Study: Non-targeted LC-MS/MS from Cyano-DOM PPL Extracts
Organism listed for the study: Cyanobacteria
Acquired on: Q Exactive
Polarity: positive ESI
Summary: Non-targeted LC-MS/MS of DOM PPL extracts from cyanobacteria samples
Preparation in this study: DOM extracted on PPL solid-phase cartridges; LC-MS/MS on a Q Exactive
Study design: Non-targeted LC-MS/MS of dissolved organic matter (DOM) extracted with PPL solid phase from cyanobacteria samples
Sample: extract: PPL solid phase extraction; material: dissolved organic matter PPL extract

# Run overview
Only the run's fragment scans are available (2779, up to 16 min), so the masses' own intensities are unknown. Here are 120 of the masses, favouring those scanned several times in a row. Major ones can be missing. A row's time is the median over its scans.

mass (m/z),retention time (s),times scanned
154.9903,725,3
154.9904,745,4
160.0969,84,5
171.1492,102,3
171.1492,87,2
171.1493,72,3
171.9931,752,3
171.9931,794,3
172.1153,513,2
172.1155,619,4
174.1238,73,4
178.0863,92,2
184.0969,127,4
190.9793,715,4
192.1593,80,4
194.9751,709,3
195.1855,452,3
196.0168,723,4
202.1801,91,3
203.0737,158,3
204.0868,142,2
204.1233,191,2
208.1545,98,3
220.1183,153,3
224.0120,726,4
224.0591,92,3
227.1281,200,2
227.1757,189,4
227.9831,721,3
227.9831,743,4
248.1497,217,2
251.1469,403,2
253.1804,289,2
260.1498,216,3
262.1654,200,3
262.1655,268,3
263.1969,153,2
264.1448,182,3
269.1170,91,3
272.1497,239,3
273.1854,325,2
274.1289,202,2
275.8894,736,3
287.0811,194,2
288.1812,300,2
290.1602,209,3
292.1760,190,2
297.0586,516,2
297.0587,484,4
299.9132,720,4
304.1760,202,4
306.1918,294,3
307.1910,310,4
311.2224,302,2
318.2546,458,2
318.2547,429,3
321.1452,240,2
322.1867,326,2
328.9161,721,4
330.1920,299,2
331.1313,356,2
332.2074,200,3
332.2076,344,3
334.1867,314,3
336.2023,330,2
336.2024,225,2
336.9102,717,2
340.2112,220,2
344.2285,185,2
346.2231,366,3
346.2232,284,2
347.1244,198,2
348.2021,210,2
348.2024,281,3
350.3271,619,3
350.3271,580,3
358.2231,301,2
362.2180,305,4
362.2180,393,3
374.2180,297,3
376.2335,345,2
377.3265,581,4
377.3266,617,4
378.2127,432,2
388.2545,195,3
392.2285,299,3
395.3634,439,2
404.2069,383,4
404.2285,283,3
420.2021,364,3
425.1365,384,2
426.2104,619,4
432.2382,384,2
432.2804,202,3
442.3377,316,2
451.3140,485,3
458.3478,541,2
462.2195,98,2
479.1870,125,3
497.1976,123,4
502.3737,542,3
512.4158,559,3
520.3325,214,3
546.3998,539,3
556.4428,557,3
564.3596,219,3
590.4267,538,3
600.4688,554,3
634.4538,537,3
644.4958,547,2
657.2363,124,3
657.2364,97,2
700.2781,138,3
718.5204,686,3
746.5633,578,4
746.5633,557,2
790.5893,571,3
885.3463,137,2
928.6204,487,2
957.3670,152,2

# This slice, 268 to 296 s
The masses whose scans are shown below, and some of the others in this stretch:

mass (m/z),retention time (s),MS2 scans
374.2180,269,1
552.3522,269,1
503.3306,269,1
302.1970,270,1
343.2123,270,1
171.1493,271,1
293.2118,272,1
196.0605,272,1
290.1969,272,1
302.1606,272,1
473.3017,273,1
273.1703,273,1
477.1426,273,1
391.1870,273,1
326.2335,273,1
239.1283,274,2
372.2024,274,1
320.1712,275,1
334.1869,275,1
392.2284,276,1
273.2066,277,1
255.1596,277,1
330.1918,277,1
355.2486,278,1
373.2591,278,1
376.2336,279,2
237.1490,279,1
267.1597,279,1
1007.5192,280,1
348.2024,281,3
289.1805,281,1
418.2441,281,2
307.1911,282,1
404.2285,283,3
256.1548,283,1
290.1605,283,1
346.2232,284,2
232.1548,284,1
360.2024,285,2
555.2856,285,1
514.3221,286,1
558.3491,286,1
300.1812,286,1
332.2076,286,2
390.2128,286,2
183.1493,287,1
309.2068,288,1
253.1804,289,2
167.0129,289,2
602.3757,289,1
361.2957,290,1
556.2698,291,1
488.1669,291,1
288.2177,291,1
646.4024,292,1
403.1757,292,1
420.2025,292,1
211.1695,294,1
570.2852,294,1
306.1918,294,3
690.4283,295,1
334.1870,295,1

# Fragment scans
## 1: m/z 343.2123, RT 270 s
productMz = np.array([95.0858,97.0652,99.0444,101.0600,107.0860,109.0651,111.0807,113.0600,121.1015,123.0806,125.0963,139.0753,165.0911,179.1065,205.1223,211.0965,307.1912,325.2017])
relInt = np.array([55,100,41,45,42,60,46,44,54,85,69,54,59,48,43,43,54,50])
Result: Ion formula probably C18H31O6+. Confidence 0.83.
Peak assignments: 325.2017 C18H29O5+ (loss of H2O); 307.1912 C18H27O4+ (loss of 2 H2O); 211.0965 C11H15O4+; 179.1065 C11H15O2+; 165.0911 C10H13O2+; 139.0753 C8H11O2+; 125.0963 C8H13O+; 123.0806 C8H11O+; 121.1015 C9H13+; 113.0600 C6H9O2+; 111.0807 C7H11O+; 109.0651 C7H9O+; 107.0860 C8H11+; 101.0600 C5H9O2+; 99.0444 C5H7O2+; 97.0652 C6H9O+; 95.0858 C7H11+

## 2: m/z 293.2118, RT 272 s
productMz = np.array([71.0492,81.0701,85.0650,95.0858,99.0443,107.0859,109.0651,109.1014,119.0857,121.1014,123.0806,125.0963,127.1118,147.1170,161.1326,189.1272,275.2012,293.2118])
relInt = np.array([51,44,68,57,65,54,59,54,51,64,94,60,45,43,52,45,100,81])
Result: Composition C18H29O3+; not identified further. Confidence 0.99.
Peak assignments: 293.2118 C18H29O3+ (precursor); 275.2012 C18H27O2+ (loss of H2O); 189.1272 C13H17O+; 161.1326 C12H17+; 147.1170 C11H15+; 127.1118 C8H15O+; 125.0963 C8H13O+; 123.0806 C8H11O+; 121.1014 C9H13+; 119.0857 C9H11+; 109.1014 C8H13+; 109.0651 C7H9O+; 107.0859 C8H11+; 99.0443 C5H7O2+; 95.0858 C7H11+; 85.0650 C5H9O+; 81.0701 C6H9+; 71.0492 C4H7O+

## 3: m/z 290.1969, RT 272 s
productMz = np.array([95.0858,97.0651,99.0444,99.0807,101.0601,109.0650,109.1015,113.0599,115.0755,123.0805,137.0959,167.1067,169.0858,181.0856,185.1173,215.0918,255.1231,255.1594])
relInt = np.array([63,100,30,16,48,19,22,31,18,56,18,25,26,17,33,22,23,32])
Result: C14H28NO5+; most likely C14H24O5 as [M+NH4]+. No structure assigned. Confidence 0.92.
Peak assignments: 255.1594 C14H23O4+ (loss of H2O + NH3); 185.1173 C10H17O3+; 137.0959 C9H13O+; 123.0805 C8H11O+; 115.0755 C6H11O2+; 113.0599 C6H9O2+; 109.1015 C8H13+; 109.0650 C7H9O+; 101.0601 C5H9O2+; 99.0807 C6H11O+; 99.0444 C5H7O2+; 97.0651 C6H9O+; 95.0858 C7H11+

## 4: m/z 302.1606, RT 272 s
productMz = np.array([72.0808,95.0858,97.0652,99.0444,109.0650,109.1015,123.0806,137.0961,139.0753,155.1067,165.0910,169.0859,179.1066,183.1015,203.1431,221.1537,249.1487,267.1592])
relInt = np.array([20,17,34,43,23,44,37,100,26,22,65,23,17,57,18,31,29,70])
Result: Composition C14H24NO6+; not identified further. Confidence 0.99.
Peak assignments: 183.1015 C10H15O3+; 179.1066 C11H15O2+; 169.0859 C9H13O3+; 165.0910 C10H13O2+; 155.1067 C9H15O2+; 139.0753 C8H11O2+; 137.0961 C9H13O+; 123.0806 C8H11O+; 109.1015 C8H13+; 109.0650 C7H9O+; 99.0444 C5H7O2+; 97.0652 C6H9O+; 95.0858 C7H11+

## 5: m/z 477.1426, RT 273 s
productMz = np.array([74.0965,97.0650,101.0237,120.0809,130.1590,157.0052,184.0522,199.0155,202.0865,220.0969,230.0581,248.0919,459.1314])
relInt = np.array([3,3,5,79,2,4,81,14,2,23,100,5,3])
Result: By mass alone: 120.0809 C8H10N+. Tentative formulas, best first: C22H26N2O8P+, score 0.33. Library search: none.

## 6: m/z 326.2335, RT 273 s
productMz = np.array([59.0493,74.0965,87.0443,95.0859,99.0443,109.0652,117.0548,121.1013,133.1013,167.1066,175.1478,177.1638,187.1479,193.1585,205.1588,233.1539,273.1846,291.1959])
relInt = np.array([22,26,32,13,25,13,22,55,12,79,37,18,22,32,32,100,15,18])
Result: Composition C18H32NO4+; not identified further. Confidence 0.94.
Peak assignments: 291.1959 C18H27O3+ (loss of H2O + NH3); 273.1846 C18H25O2+ (loss of 2 H2O + NH3); 233.1539 C15H21O2+; 205.1588 C14H21O+; 193.1585 C13H21O+; 177.1638 C13H21+; 175.1478 C13H19+; 167.1066 C10H15O2+; 133.1013 C10H13+; 121.1013 C9H13+; 117.0548 C5H9O3+; 109.0652 C7H9O+; 99.0443 C5H7O2+; 95.0859 C7H11+; 87.0443 C4H7O2+; 59.0493 C3H7O+

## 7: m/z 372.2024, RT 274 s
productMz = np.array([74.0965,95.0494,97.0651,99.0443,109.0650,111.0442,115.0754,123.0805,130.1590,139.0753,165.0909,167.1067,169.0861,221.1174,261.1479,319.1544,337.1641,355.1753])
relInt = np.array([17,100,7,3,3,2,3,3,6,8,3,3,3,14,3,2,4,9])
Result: Composition C18H30NO7+; not identified further. Confidence 0.99.
Peak assignments: 355.1753 C18H27O7+ (loss of NH3); 221.1174 C13H17O3+; 139.0753 C8H11O2+; 97.0651 C6H9O+; 95.0494 C6H7O+

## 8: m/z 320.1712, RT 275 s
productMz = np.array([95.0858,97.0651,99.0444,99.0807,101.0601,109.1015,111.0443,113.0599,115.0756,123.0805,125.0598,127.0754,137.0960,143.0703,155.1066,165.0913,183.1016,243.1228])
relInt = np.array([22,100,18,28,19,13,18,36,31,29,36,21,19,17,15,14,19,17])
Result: C14H26NO7+; most likely C14H22O7 as [M+NH4]+. No structure assigned. Confidence 0.94.
Peak assignments: 243.1228 C12H19O5+ (loss of C2H7NO2); 183.1016 C10H15O3+; 165.0913 C10H13O2+; 155.1066 C9H15O2+; 143.0703 C7H11O3+; 137.0960 C9H13O+; 127.0754 C7H11O2+; 125.0598 C7H9O2+; 123.0805 C8H11O+; 115.0756 C6H11O2+; 113.0599 C6H9O2+; 111.0443 C6H7O2+; 109.1015 C8H13+; 101.0601 C5H9O2+; 99.0807 C6H11O+; 99.0444 C5H7O2+; 97.0651 C6H9O+; 95.0858 C7H11+

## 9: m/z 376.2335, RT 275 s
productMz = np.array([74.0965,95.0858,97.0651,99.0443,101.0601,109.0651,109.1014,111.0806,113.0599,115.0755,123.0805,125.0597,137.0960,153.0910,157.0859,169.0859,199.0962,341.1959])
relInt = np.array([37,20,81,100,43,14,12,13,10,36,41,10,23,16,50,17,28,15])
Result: Composition C18H34NO7+; not identified further. Confidence 0.98.
Peak assignments: 341.1959 C18H29O6+ (loss of H2O + NH3); 199.0962 C10H15O4+; 169.0859 C9H13O3+; 157.0859 C8H13O3+; 153.0910 C9H13O2+; 137.0960 C9H13O+; 125.0597 C7H9O2+; 123.0805 C8H11O+; 115.0755 C6H11O2+; 113.0599 C6H9O2+; 111.0806 C7H11O+; 109.1014 C8H13+; 109.0651 C7H9O+; 101.0601 C5H9O2+; 99.0443 C5H7O2+; 97.0651 C6H9O+; 95.0858 C7H11+

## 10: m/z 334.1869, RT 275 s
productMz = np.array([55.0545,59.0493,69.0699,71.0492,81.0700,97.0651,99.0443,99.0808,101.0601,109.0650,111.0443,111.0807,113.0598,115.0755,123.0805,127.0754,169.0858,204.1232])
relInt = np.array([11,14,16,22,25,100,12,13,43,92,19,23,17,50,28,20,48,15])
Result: C15H28NO7+; most likely C15H24O7 as [M+NH4]+. No structure assigned. Confidence 0.89.
Peak assignments: 204.1232 C9H18NO4+; 169.0858 C9H13O3+; 127.0754 C7H11O2+; 123.0805 C8H11O+; 115.0755 C6H11O2+; 113.0598 C6H9O2+; 111.0807 C7H11O+; 111.0443 C6H7O2+; 109.0650 C7H9O+; 101.0601 C5H9O2+; 99.0808 C6H11O+; 99.0443 C5H7O2+; 97.0651 C6H9O+; 81.0700 C6H9+; 71.0492 C4H7O+; 69.0699 C5H9+; 59.0493 C3H7O+; 55.0545 C4H7+

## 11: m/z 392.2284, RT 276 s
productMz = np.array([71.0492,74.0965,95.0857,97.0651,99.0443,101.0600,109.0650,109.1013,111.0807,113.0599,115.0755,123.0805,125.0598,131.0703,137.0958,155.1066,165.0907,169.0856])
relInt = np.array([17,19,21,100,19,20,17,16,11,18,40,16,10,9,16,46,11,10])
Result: C18H34NO8+; most likely C18H30O8 as [M+NH4]+. No structure assigned. Confidence 0.95.
Peak assignments: 169.0856 C9H13O3+; 165.0907 C10H13O2+; 155.1066 C9H15O2+; 137.0958 C9H13O+; 131.0703 C6H11O3+; 125.0598 C7H9O2+; 123.0805 C8H11O+; 115.0755 C6H11O2+; 113.0599 C6H9O2+; 111.0807 C7H11O+; 109.1013 C8H13+; 109.0650 C7H9O+; 101.0600 C5H9O2+; 99.0443 C5H7O2+; 97.0651 C6H9O+; 95.0857 C7H11+; 71.0492 C4H7O+
Ranked candidates for C18H30O8 [M+NH4]+: 0.07 CC(OCC1CO1)C(OCC1CO1)C(OCC1CO1)C(C)OCC1CO1; 0.04 C(OCC(COCC1CO1)C(COCC1CO1)COCC1CO1)C1CO1; 0.89 not listed

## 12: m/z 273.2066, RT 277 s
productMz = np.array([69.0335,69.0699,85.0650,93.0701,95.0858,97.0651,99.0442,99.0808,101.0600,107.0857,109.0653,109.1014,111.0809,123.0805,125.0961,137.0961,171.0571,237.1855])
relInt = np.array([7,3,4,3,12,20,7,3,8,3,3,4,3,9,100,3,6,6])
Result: C15H29O4+; most likely C15H28O4 as [M+H]+. No structure assigned. Confidence 0.83.
Peak assignments: 237.1855 C15H25O2+ (loss of 2 H2O); 125.0961 C8H13O+; 123.0805 C8H11O+; 101.0600 C5H9O2+; 99.0442 C5H7O2+; 97.0651 C6H9O+; 95.0858 C7H11+; 85.0650 C5H9O+; 69.0335 C4H5O+

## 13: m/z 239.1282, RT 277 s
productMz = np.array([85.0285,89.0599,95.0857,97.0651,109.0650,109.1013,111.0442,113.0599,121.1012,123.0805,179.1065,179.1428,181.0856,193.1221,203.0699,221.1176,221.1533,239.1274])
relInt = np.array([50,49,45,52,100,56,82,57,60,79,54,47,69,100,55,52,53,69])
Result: C13H19O4+; most likely C13H18O4 as [M+H]+. No structure assigned. Confidence 0.79.
Peak assignments: 239.1274 C13H19O4+ (precursor); 221.1176 C13H17O3+ (loss of H2O); 193.1221 C12H17O2+ (loss of CH2O2); 181.0856 C10H13O3+ (loss of C3H6O); 179.1065 C11H15O2+ (loss of C2H4O2); 123.0805 C8H11O+; 121.1012 C9H13+; 113.0599 C6H9O2+; 111.0442 C6H7O2+; 109.1013 C8H13+; 109.0650 C7H9O+; 97.0651 C6H9O+; 95.0857 C7H11+; 89.0599 C4H9O2+; 85.0285 C4H5O2+

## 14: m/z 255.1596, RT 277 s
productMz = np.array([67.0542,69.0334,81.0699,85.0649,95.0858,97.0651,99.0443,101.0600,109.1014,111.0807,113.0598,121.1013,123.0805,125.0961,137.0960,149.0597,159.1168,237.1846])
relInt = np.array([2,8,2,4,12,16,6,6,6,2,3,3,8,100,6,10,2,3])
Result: Appears at about the same time as scan 3, and together they fit one molecule, C14H24O5, as [M+NH4]+ there and [M+H-H2O]+ here. The ion is then C14H23O4+.
Peak assignments: 137.0960 C9H13O+; 125.0961 C8H13O+; 123.0805 C8H11O+; 109.1014 C8H13+; 101.0600 C5H9O2+; 99.0443 C5H7O2+; 97.0651 C6H9O+; 95.0858 C7H11+; 69.0334 C4H5O+

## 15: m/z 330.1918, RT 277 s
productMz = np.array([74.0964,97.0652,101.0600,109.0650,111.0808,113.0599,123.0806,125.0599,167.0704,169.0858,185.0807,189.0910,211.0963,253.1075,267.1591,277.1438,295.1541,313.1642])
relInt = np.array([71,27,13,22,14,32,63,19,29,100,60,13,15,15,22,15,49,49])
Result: Composition C16H28NO6+; not identified further. Confidence 1.00.
Peak assignments: 313.1642 C16H25O6+ (loss of NH3); 295.1541 C16H23O5+ (loss of H2O + NH3); 277.1438 C16H21O4+ (loss of 2 H2O + NH3); 267.1591 C15H23O4+ (loss of CH5NO2); 253.1075 C13H17O5+; 211.0963 C11H15O4+; 185.0807 C9H13O4+; 169.0858 C9H13O3+; 167.0704 C9H11O3+; 125.0599 C7H9O2+; 123.0806 C8H11O+; 113.0599 C6H9O2+; 111.0808 C7H11O+; 109.0650 C7H9O+; 101.0600 C5H9O2+; 97.0652 C6H9O+

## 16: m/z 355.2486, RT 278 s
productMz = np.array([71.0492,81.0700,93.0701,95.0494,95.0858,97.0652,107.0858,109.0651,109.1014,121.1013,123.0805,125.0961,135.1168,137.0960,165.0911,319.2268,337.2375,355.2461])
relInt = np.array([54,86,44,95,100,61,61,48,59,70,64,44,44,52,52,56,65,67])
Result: Composition C20H35O5+; not identified further. Confidence 1.00.
Peak assignments: 355.2461 C20H35O5+ (precursor); 337.2375 C20H33O4+ (loss of H2O); 319.2268 C20H31O3+ (loss of 2 H2O); 165.0911 C10H13O2+; 137.0960 C9H13O+; 135.1168 C10H15+; 125.0961 C8H13O+; 123.0805 C8H11O+; 121.1013 C9H13+; 109.1014 C8H13+; 109.0651 C7H9O+; 107.0858 C8H11+; 97.0652 C6H9O+; 95.0858 C7H11+; 95.0494 C6H7O+; 93.0701 C7H9+; 81.0700 C6H9+; 71.0492 C4H7O+

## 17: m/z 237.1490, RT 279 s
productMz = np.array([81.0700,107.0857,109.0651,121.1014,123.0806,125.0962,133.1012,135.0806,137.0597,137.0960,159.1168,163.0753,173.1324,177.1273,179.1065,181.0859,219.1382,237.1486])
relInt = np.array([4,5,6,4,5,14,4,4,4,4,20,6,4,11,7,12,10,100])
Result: C14H21O3+; most likely C14H20O3 as [M+H]+. No structure assigned. Confidence 0.87.
Peak assignments: 237.1486 C14H21O3+ (precursor); 219.1382 C14H19O2+ (loss of H2O); 181.0859 C10H13O3+ (loss of C4H8); 179.1065 C11H15O2+ (loss of C3H6O); 177.1273 C12H17O+ (loss of C2H4O2); 173.1324 C13H17+ (loss of CH2O2 + H2O); 163.0753 C10H11O2+ (loss of C4H10O); 159.1168 C12H15+ (loss of C2H6O3); 137.0960 C9H13O+; 137.0597 C8H9O2+; 135.0806 C9H11O+; 133.1012 C10H13+; 125.0962 C8H13O+; 123.0806 C8H11O+; 121.1014 C9H13+; 109.0651 C7H9O+; 107.0857 C8H11+; 81.0700 C6H9+

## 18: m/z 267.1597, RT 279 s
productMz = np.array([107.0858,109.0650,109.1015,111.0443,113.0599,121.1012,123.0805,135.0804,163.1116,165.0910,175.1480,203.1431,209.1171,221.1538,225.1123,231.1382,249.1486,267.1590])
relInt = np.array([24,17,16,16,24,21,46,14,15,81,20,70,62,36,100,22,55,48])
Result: Composition C15H23O4+; not identified further. Confidence 1.00.
Peak assignments: 267.1590 C15H23O4+ (precursor); 249.1486 C15H21O3+ (loss of H2O); 231.1382 C15H19O2+ (loss of 2 H2O); 225.1123 C12H17O4+ (loss of C3H6); 221.1538 C14H21O2+ (loss of CH2O2); 209.1171 C12H17O3+ (loss of C3H6O); 203.1431 C14H19O+ (loss of CH2O2 + H2O); 175.1480 C13H19+ (loss of C2H4O4); 165.0910 C10H13O2+; 163.1116 C11H15O+; 135.0804 C9H11O+; 123.0805 C8H11O+; 121.1012 C9H13+; 113.0599 C6H9O2+; 111.0443 C6H7O2+; 109.1015 C8H13+; 109.0650 C7H9O+; 107.0858 C8H11+

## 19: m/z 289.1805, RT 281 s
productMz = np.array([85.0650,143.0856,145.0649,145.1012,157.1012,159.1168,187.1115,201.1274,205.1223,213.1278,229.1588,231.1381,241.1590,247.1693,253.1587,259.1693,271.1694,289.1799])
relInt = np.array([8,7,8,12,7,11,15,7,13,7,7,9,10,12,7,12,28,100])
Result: Composition C18H25O3+; not identified further. Confidence 1.00.
Peak assignments: 289.1799 C18H25O3+ (precursor); 271.1694 C18H23O2+ (loss of H2O); 259.1693 C17H23O2+ (loss of CH2O); 253.1587 C18H21O+ (loss of 2 H2O); 247.1693 C16H23O2+ (loss of C2H2O); 241.1590 C17H21O+ (loss of CH4O2); 231.1381 C15H19O2+ (loss of C3H6O); 229.1588 C16H21O+ (loss of C2H4O2); 213.1278 C15H17O+ (loss of C3H8O2); 205.1223 C13H17O2+ (loss of C5H8O); 201.1274 C14H17O+ (loss of C4H8O2); 187.1115 C13H15O+; 159.1168 C12H15+; 157.1012 C12H13+; 145.1012 C11H13+; 145.0649 C10H9O+; 143.0856 C11H11+; 85.0650 C5H9O+

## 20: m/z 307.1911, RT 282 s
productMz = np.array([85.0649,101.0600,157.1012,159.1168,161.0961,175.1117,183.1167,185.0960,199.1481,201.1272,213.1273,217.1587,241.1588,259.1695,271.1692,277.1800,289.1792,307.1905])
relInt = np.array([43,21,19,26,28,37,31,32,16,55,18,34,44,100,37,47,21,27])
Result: Composition C18H27O4+; not identified further. Confidence 1.00.
Peak assignments: 307.1905 C18H27O4+ (precursor); 289.1792 C18H25O3+ (loss of H2O); 277.1800 C17H25O3+ (loss of CH2O); 271.1692 C18H23O2+ (loss of 2 H2O); 259.1695 C17H23O2+ (loss of CH4O2); 241.1588 C17H21O+; 217.1587 C15H21O+ (loss of C3H6O3); 213.1273 C15H17O+; 201.1272 C14H17O+; 199.1481 C15H19+; 175.1117 C12H15O+; 161.0961 C11H13O+; 159.1168 C12H15+; 157.1012 C12H13+; 101.0600 C5H9O2+; 85.0649 C5H9O+

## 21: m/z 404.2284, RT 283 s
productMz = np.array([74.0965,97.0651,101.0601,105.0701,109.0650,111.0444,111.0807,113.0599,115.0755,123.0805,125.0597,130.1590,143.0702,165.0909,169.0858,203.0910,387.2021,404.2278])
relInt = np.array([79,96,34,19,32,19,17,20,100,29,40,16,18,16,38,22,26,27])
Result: Composition C19H34NO8+; not identified further. Confidence 0.92.
Peak assignments: 404.2278 C19H34NO8+ (precursor); 387.2021 C19H31O8+ (loss of NH3); 203.0910 C9H15O5+; 169.0858 C9H13O3+; 165.0909 C10H13O2+; 143.0702 C7H11O3+; 125.0597 C7H9O2+; 123.0805 C8H11O+; 115.0755 C6H11O2+; 113.0599 C6H9O2+; 111.0807 C7H11O+; 111.0444 C6H7O2+; 109.0650 C7H9O+; 105.0701 C8H9+; 101.0601 C5H9O2+; 97.0651 C6H9O+

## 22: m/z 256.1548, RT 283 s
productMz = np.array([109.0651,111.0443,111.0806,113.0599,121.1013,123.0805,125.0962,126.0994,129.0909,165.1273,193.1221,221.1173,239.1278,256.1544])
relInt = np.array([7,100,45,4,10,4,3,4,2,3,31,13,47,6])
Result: Composition C13H22NO4+; not identified further. Confidence 1.00.
Peak assignments: 256.1544 C13H22NO4+ (precursor); 239.1278 C13H19O4+ (loss of NH3); 221.1173 C13H17O3+ (loss of H2O + NH3); 193.1221 C12H17O2+ (loss of CH5NO2); 121.1013 C9H13+; 111.0806 C7H11O+; 111.0443 C6H7O2+; 109.0651 C7H9O+

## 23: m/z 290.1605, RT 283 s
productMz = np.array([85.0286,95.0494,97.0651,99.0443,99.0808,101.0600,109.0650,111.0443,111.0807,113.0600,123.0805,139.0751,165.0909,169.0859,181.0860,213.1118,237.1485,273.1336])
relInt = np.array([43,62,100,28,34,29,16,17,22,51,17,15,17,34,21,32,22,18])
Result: Composition C13H24NO6+; not identified further. Confidence 1.00.
Peak assignments: 273.1336 C13H21O6+ (loss of NH3); 213.1118 C11H17O4+ (loss of C2H7NO2); 181.0860 C10H13O3+; 169.0859 C9H13O3+; 165.0909 C10H13O2+; 139.0751 C8H11O2+; 123.0805 C8H11O+; 113.0600 C6H9O2+; 111.0807 C7H11O+; 111.0443 C6H7O2+; 109.0650 C7H9O+; 101.0600 C5H9O2+; 99.0808 C6H11O+; 99.0443 C5H7O2+; 97.0651 C6H9O+; 95.0494 C6H7O+; 85.0286 C4H5O2+

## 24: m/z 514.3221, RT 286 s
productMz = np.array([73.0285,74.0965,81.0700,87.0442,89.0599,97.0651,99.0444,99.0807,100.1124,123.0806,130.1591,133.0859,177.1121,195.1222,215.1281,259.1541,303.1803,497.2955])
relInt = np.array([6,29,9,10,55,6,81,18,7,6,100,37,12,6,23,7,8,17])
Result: Ion formula probably C23H48NO11+. This scan alone may not settle the call. Confidence 0.87.
Peak assignments: 497.2955 C23H45O11+ (loss of NH3); 259.1541 C13H23O5+; 215.1281 C11H19O4+; 195.1222 C8H19O5+; 177.1121 C8H17O4+; 133.0859 C6H13O3+; 123.0806 C8H11O+; 99.0807 C6H11O+; 99.0444 C5H7O2+; 97.0651 C6H9O+; 89.0599 C4H9O2+; 87.0442 C4H7O2+; 81.0700 C6H9+; 73.0285 C3H5O2+

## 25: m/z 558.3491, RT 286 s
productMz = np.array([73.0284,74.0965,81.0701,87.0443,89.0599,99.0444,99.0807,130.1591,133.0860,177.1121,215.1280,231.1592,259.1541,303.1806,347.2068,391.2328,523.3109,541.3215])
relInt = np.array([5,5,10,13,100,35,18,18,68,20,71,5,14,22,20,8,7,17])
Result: C25H52NO12+; most likely C25H48O12 as [M+NH4]+. No structure assigned. Confidence 0.95.
Peak assignments: 541.3215 C25H49O12+ (loss of NH3); 523.3109 C25H47O11+ (loss of H2O + NH3); 303.1806 C15H27O6+; 259.1541 C13H23O5+; 231.1592 C12H23O4+; 215.1280 C11H19O4+; 177.1121 C8H17O4+; 133.0860 C6H13O3+; 99.0807 C6H11O+; 99.0444 C5H7O2+; 89.0599 C4H9O2+; 87.0443 C4H7O2+; 81.0701 C6H9+; 73.0284 C3H5O2+

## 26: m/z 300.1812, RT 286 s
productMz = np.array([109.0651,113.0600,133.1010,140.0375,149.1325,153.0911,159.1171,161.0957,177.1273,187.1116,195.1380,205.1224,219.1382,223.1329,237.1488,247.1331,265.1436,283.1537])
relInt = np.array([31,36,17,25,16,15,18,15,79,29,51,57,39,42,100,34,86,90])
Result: Composition C15H26NO5+; not identified further. Confidence 1.00.
Peak assignments: 283.1537 C15H23O5+ (loss of NH3); 265.1436 C15H21O4+ (loss of H2O + NH3); 247.1331 C15H19O3+ (loss of 2 H2O + NH3); 237.1488 C14H21O3+ (loss of CH5NO2); 223.1329 C13H19O3+ (loss of C2H7NO2); 219.1382 C14H19O2+; 205.1224 C13H17O2+; 195.1380 C12H19O2+; 187.1116 C13H15O+; 177.1273 C12H17O+; 161.0957 C11H13O+; 159.1171 C12H15+; 153.0911 C9H13O2+; 149.1325 C11H17+; 133.1010 C10H13+; 113.0600 C6H9O2+; 109.0651 C7H9O+

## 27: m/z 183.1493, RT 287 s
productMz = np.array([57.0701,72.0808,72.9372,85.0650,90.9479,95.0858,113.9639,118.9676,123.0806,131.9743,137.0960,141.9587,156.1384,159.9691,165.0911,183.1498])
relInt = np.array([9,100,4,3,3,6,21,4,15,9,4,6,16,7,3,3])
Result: C10H19N2O+; most likely C10H18N2O as [M+H]+. No structure assigned. Confidence 0.95.
Peak assignments: 183.1498 C10H19N2O+ (precursor); 156.1384 C9H18NO+ (loss of HCN); 137.0960 C9H13O+ (loss of CH6N2); 123.0806 C8H11O+ (loss of C2H8N2); 95.0858 C7H11+ (loss of C3H8N2O); 72.0808 C4H10N+; 57.0701 C4H9+

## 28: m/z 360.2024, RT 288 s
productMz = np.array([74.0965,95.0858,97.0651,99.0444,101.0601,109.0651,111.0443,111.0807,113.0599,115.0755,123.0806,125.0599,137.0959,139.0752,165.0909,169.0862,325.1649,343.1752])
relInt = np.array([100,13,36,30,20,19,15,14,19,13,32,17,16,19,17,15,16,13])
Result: Composition C17H30NO7+; not identified further. Confidence 0.97.
Peak assignments: 343.1752 C17H27O7+ (loss of NH3); 325.1649 C17H25O6+ (loss of H2O + NH3); 169.0862 C9H13O3+; 165.0909 C10H13O2+; 139.0752 C8H11O2+; 137.0959 C9H13O+; 125.0599 C7H9O2+; 123.0806 C8H11O+; 115.0755 C6H11O2+; 113.0599 C6H9O2+; 111.0807 C7H11O+; 111.0443 C6H7O2+; 109.0651 C7H9O+; 101.0601 C5H9O2+; 99.0444 C5H7O2+; 97.0651 C6H9O+; 95.0858 C7H11+

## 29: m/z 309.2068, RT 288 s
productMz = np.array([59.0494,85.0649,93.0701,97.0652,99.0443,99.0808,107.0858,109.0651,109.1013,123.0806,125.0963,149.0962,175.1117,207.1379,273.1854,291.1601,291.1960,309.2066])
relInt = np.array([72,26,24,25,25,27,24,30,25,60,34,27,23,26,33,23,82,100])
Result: Composition C18H29O4+; not identified further. Confidence 0.99.
Peak assignments: 309.2066 C18H29O4+ (precursor); 291.1960 C18H27O3+ (loss of H2O); 273.1854 C18H25O2+ (loss of 2 H2O); 207.1379 C13H19O2+; 175.1117 C12H15O+; 149.0962 C10H13O+; 125.0963 C8H13O+; 123.0806 C8H11O+; 109.1013 C8H13+; 109.0651 C7H9O+; 107.0858 C8H11+; 99.0808 C6H11O+; 99.0443 C5H7O2+; 97.0652 C6H9O+; 93.0701 C7H9+; 85.0649 C5H9O+; 59.0494 C3H7O+

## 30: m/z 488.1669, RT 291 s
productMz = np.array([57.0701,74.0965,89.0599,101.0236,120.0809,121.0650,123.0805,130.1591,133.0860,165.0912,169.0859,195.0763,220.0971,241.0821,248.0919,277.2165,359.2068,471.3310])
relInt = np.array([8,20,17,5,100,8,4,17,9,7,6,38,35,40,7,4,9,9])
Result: By mass alone: 130.1591 C8H20N+, 120.0809 C8H10N+, 89.0599 C4H9O2+, 74.0965 C4H12N+, 57.0701 C4H9+. No formula scored well. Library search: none.

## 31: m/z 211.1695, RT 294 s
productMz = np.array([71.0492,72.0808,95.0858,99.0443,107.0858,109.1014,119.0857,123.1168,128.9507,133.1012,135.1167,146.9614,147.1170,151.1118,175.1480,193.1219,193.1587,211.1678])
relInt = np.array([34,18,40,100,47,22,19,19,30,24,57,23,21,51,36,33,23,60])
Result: C13H23O2+; most likely C13H22O2 as [M+H]+. No structure assigned. Confidence 0.83.
Peak assignments: 211.1678 C13H23O2+ (precursor); 193.1587 C13H21O+ (loss of H2O); 175.1480 C13H19+ (loss of 2 H2O); 151.1118 C10H15O+ (loss of C3H8O); 147.1170 C11H15+; 135.1167 C10H15+ (loss of C3H8O2); 133.1012 C10H13+; 123.1168 C9H15+ (loss of C4H8O2); 109.1014 C8H13+; 107.0858 C8H11+; 99.0443 C5H7O2+; 95.0858 C7H11+; 71.0492 C4H7O+

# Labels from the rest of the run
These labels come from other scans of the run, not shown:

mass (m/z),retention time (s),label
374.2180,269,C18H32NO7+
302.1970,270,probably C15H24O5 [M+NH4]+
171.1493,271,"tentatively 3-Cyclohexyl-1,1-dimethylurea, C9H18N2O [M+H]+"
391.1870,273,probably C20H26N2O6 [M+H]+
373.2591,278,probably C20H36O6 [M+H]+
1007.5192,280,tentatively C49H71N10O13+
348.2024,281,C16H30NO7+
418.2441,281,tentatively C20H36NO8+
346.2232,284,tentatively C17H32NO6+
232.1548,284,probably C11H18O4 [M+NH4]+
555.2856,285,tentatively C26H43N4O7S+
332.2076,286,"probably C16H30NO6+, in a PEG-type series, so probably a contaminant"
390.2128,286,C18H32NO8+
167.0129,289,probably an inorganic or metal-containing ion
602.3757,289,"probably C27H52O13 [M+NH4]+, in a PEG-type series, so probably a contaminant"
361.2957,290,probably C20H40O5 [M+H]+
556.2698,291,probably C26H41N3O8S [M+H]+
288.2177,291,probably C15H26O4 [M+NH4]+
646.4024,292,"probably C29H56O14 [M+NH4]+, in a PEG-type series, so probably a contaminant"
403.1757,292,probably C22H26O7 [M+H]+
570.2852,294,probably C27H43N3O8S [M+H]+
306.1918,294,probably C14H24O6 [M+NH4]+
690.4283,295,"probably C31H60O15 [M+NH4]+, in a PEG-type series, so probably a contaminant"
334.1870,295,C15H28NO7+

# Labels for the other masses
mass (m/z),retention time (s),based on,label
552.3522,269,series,"probably a PEG-type polymer or detergent, in a series 44.026 Da apart in neutral mass"
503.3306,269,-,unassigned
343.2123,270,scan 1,tentatively C18H31O6+
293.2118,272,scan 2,C18H29O3+
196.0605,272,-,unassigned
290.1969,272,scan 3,probably C14H24O5 [M+NH4]+
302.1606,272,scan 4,C14H24NO6+
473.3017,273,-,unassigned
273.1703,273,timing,probably [M+H]+ of the molecule that gives 290.1969 (C14H24O5)
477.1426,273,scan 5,unassigned
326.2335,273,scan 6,C18H32NO4+
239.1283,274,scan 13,probably C13H18O4 [M+H]+
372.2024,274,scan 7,C18H30NO7+
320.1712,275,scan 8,probably C14H22O7 [M+NH4]+
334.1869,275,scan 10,probably C15H24O7 [M+NH4]+
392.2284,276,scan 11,probably C18H30O8 [M+NH4]+
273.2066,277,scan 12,probably C15H28O4 [M+H]+
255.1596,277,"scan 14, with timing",probably [M+H-H2O]+ of the molecule that gives 290.1969 (C14H24O5)
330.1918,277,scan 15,C16H28NO6+
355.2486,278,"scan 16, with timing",probably [M+H-H2O]+ of the molecule that gives 373.2591 (C20H36O6)
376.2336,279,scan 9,"C18H34NO7+, in a PEG-type series, so probably a contaminant"
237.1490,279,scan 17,probably C14H20O3 [M+H]+
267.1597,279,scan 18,C15H23O4+
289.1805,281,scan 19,C18H25O3+
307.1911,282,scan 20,C18H27O4+
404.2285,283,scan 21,"C19H34NO8+, in a PEG-type series, so probably a contaminant"
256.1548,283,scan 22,C13H22NO4+
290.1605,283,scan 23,C13H24NO6+
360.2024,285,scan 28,"C17H30NO7+, in a PEG-type series, so probably a contaminant"
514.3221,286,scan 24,"tentatively C23H48NO11+, in a PEG-type series, so probably a contaminant"
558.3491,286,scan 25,"probably C25H48O12 [M+NH4]+, in a PEG-type series, so probably a contaminant"
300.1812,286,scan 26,C15H26NO5+
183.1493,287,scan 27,probably C10H18N2O [M+H]+
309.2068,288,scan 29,C18H29O4+
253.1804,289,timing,probably [M+H-H2O]+ of the molecule that gives 288.2177 (C15H26O4)
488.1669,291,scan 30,unassigned
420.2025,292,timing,probably [M+NH4]+ of the molecule that gives 403.1757 (C22H26O7)
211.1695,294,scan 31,probably C13H22O2 [M+H]+

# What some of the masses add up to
- At 272 s, 3 masses probably come from one molecule, C14H24O5: 290.1969 [M+NH4]+, 273.1703 [M+H]+ and 255.1596 [M+H-H2O]+.
- At 278 s, 2 masses probably come from one molecule, C20H36O6: 373.2591 [M+H]+ and 355.2486 [M+H-H2O]+.
- At 291 s, 2 masses probably come from one molecule, C15H26O4: 288.2177 [M+NH4]+ and 253.1804 [M+H-H2O]+.
- At 292 s, 2 masses probably come from one molecule, C22H26O7: 403.1757 [M+H]+ and 420.2025 [M+NH4]+.